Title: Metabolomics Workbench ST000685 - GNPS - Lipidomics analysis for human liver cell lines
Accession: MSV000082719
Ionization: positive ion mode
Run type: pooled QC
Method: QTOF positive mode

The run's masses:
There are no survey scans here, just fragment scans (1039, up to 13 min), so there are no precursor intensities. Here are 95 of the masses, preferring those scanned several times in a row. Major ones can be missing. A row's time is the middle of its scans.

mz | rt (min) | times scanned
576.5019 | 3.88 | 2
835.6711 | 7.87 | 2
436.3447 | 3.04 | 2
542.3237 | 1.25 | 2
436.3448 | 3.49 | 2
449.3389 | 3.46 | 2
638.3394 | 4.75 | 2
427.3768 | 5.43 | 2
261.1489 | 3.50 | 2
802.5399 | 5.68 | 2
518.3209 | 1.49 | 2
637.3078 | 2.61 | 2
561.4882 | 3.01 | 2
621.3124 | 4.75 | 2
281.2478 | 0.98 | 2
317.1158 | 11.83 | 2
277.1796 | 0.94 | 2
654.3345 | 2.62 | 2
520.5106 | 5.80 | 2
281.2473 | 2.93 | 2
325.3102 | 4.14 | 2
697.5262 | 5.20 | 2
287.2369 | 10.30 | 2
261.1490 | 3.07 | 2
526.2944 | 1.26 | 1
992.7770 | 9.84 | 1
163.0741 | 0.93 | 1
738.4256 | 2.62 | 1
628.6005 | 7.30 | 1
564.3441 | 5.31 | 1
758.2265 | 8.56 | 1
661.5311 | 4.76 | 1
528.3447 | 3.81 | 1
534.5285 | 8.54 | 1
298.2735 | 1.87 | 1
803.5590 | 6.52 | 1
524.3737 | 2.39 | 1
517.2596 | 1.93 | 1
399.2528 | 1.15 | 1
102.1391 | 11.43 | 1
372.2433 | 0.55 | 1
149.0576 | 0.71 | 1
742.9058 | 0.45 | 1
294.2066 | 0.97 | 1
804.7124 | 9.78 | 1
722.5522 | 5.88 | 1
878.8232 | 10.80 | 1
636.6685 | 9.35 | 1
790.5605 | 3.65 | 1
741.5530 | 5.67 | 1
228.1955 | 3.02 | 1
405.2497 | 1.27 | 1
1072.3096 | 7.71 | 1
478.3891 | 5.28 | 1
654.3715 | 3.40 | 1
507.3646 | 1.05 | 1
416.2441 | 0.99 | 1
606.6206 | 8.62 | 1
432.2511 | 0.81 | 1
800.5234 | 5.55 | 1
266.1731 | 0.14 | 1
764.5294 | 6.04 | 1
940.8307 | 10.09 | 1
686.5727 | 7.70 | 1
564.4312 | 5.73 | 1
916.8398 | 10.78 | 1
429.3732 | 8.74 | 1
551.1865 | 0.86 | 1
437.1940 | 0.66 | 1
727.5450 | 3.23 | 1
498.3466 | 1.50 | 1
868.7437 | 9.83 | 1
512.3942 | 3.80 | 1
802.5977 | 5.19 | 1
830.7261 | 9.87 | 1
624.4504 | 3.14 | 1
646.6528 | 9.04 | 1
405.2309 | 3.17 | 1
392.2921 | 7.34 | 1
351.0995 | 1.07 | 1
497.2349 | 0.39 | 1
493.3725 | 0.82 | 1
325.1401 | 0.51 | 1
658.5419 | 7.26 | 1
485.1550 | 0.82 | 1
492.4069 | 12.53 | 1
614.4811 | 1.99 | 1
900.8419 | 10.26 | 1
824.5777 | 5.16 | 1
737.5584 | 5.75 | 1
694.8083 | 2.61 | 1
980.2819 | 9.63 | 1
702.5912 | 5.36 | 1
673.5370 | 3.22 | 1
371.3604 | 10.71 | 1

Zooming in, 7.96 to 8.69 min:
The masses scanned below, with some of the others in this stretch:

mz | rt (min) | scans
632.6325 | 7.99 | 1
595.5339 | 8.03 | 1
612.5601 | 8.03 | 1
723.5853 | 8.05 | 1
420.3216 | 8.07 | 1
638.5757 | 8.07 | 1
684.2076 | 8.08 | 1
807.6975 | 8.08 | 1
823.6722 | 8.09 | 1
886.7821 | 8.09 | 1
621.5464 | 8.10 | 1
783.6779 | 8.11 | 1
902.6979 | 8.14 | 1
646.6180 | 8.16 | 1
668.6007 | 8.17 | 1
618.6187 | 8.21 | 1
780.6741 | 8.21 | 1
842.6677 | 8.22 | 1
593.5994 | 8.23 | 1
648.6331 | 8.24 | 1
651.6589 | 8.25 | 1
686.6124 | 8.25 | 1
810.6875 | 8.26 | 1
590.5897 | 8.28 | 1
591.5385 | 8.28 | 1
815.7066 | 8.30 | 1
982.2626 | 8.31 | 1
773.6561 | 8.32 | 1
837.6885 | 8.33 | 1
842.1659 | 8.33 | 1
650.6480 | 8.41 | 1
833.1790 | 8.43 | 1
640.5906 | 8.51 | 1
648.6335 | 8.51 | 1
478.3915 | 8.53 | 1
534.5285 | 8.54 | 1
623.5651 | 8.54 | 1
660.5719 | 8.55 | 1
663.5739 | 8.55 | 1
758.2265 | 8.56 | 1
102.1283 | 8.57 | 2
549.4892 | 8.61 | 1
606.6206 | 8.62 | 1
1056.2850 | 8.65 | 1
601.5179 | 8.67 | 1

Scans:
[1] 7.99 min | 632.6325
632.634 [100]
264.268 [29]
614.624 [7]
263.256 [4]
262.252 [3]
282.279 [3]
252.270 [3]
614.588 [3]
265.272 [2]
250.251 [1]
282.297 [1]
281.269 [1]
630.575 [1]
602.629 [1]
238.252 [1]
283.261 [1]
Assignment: C42H82NO2+; most likely C42H83NO3 as [M+H-H2O]+. No structure assigned.
Annotated peaks: 632.634: precursor; 614.624: C42H80NO+ (loss of H2O); 283.261: C18H35O2+; 282.279: C18H36NO+; 264.268: C18H34N+; 262.252: C18H32N+; 252.270: C17H34N+; 250.251: C17H32N+; 238.252: C16H32N+

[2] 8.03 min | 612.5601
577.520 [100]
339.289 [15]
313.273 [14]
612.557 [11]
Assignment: Best ion formula, uncertain: C37H74NO5+.
Annotated peaks: 612.557: precursor; 577.520: C37H69O4+ (loss of H2O + NH3); 339.289: C21H39O3+; 313.273: C19H37O3+

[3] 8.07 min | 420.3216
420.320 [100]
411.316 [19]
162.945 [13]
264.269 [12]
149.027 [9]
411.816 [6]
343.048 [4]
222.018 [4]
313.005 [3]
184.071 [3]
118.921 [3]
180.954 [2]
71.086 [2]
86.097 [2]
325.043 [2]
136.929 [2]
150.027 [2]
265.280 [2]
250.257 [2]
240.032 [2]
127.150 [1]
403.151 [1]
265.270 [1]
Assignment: Low-mass fragments fit 86.097 C5H12N+, 71.086 C5H11+. No formula scored well. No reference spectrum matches.

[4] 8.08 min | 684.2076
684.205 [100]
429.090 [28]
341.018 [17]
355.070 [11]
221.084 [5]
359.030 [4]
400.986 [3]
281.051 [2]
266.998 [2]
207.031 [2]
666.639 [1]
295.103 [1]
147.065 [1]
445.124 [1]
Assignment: Likely siloxane background ion.

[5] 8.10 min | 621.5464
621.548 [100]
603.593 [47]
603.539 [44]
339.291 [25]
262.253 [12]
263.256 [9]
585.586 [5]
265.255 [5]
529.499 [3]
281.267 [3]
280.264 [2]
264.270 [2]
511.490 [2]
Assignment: Best ion formula, uncertain: C39H73O5+.

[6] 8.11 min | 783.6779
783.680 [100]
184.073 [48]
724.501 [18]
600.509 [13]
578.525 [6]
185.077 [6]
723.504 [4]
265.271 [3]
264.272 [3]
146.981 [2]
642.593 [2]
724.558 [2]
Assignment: Tentatively the lipid SM 41:1;O2 (C46H93N2O6P, [M+H-H2O]+).
Annotated peaks: 783.680: precursor; 642.593: C39H81NO3P+; 600.509: C35H71NO4P+; 578.525: C33H73NO4P+; 184.073: C5H15NO4P+

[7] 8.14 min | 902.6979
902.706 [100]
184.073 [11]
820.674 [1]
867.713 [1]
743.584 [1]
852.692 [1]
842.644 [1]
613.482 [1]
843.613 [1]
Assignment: Tentatively the lipid PC O-46:7 (C54H96NO7P, [M+H]+).
Annotated peaks: 902.706: precursor; 842.644: C51H89NO6P+ (loss of C3H8O); 184.073: C5H15NO4P+

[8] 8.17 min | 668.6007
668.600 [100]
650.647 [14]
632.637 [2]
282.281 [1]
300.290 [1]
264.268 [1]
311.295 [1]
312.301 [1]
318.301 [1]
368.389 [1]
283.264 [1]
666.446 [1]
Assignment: Composition C42H79NNaO3+; not identified further. Another ion of the same compound would help confirm this.

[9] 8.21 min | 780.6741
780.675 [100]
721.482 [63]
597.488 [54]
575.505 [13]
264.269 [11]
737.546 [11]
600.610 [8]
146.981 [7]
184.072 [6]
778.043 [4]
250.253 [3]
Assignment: Composition C47H90NO7+; not identified further. A better scan would help confirm this.

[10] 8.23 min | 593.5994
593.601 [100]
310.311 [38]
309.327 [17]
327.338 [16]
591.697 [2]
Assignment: [M+H]+ of C38H76N2O2; probably CCCCCCCCCCCCCCCCCC(=O)NCCNC(=O)CCCCCCCCCCCCCCCCC or a near isomer. Likely class: Fatty Acyls.
Annotated peaks: 593.601: precursor; 327.338: C20H43N2O+; 310.311: C20H40NO+; 309.327: C20H41N2+

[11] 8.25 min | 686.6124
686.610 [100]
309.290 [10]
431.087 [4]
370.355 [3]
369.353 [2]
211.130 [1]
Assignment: Best ion formula, uncertain: C42H81NNaO4+. Another ion of the same compound would help confirm this.

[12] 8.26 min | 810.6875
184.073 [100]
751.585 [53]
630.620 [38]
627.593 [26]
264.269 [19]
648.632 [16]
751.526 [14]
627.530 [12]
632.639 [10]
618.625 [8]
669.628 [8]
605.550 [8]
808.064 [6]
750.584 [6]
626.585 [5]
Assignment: Precursor loses C6H10O5 to 648.632, C6H12O6 to 630.620. No formula scored well. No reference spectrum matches.

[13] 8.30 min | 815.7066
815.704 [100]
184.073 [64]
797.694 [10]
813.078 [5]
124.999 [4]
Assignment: Level 3: SM 42:1;O2 | C47H95N2O6P | [M+H]+. Sum composition; the individual chains are not resolved.
Annotated peaks: 815.704: precursor; 797.694: C47H94N2O5P+ (loss of H2O); 184.073: C5H15NO4P+

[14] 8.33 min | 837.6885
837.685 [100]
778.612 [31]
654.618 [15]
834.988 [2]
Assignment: Elutes with scan 13, and the two masses fit one molecule, C47H95N2O6P, as [M+H]+ there and [M+Na]+ here. Likely the lipid SM 42:1;O2 (C47H95N2O6P, [M+Na]+).
Annotated peaks: 837.685: precursor; 778.612: C44H86NNaO6P+ (loss of C3H9N)

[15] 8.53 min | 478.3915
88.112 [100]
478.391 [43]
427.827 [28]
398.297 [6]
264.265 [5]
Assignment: Best ion formula, uncertain: C29H52NO4+. Likely class: Steroids and steroid derivatives. A better scan would help confirm this.
Annotated peaks: 478.391: precursor; 88.112: C5H14N+

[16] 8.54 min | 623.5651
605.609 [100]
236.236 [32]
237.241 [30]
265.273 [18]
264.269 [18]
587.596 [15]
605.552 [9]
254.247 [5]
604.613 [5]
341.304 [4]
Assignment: Composition C39H75O5+; not identified further. Much of the strong signal is not assigned to this ion.

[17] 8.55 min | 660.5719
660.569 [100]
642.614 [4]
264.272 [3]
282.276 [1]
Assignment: Composition C40H79KNO3+; not identified further. Another ion of the same compound would help confirm this.

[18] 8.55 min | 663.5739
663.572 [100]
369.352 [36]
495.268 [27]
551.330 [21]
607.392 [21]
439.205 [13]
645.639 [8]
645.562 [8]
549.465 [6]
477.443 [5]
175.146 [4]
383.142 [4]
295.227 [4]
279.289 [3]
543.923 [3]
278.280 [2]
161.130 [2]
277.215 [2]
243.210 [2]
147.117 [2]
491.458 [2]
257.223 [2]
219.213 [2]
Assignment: C45H75O3+; most likely C45H74O3 as [M+H]+. No structure assigned.

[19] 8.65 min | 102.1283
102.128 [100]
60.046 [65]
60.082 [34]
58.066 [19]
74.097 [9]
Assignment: Best ion formula, uncertain: C6H16N+.

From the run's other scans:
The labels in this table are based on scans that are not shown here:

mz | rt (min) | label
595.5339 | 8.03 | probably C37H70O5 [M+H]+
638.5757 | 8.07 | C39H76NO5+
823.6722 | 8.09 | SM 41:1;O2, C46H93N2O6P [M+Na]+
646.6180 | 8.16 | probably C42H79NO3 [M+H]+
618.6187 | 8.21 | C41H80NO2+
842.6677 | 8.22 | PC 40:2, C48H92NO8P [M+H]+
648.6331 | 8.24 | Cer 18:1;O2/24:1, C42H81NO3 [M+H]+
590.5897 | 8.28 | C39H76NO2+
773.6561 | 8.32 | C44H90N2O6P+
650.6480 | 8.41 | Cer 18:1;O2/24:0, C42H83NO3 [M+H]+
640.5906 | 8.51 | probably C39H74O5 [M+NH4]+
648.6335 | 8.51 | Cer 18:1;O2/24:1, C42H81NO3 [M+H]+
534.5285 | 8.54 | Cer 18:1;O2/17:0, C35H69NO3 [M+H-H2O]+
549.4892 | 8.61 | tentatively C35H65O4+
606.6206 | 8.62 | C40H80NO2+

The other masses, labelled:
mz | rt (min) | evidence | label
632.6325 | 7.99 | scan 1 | probably C42H83NO3 [M+H-H2O]+
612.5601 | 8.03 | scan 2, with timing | probably [M+NH4]+ of the molecule that gives 595.5339 (C37H70O5)
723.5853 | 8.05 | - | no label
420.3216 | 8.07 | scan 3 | no label
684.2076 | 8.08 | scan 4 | probably a siloxane background ion
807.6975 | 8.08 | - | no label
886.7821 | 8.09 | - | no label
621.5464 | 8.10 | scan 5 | tentatively C39H73O5+
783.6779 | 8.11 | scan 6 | tentatively SM 41:1;O2, C46H93N2O6P [M+H-H2O]+
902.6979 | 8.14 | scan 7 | tentatively PC O-46:7, C54H96NO7P [M+H]+
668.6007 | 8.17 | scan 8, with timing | probably [M+Na]+ of the molecule that gives 646.6180 (C42H79NO3)
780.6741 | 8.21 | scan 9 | probably C47H90NO7+
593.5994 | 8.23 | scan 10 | likely CCCCCCCCCCCCCCCCCC(=O)NCCNC(=O)CCCCCCCCCCCCCCCCC or an isomer, C38H76N2O2 [M+H]+, usually a lab contaminant
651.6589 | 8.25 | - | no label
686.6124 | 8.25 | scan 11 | tentatively C42H81NNaO4+
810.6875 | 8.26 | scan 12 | no label
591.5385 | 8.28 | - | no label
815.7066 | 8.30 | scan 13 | SM 42:1;O2, C47H95N2O6P [M+H]+
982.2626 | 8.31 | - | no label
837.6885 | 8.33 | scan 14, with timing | probably [M+Na]+ of the molecule that gives 815.7066 (SM 42:1;O2)
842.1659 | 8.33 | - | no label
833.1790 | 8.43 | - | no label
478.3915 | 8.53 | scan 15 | tentatively C29H52NO4+
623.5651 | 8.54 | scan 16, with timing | probably [M+H]+ of the molecule that gives 640.5906 (C39H74O5)
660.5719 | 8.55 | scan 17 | probably C40H79KNO3+
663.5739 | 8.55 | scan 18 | probably C45H74O3 [M+H]+
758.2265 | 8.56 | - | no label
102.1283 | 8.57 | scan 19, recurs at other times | tentatively C6H16N+ (perhaps background, or a peak's tail)
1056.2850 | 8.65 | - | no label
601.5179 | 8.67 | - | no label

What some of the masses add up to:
- At 8.03 min, 2 masses probably come from one molecule, C37H70O5: 595.5339 [M+H]+ and 612.5601 [M+NH4]+.
- At 8.16 min, 2 masses probably come from one molecule, C42H79NO3: 646.6180 [M+H]+ and 668.6007 [M+Na]+.
- At 8.30 min, 2 masses probably come from one molecule, SM 42:1;O2 (C47H95N2O6P): 815.7066 [M+H]+ and 837.6885 [M+Na]+.
- At 8.51 min, 2 masses probably come from one molecule, C39H74O5: 640.5906 [M+NH4]+ and 623.5651 [M+H]+.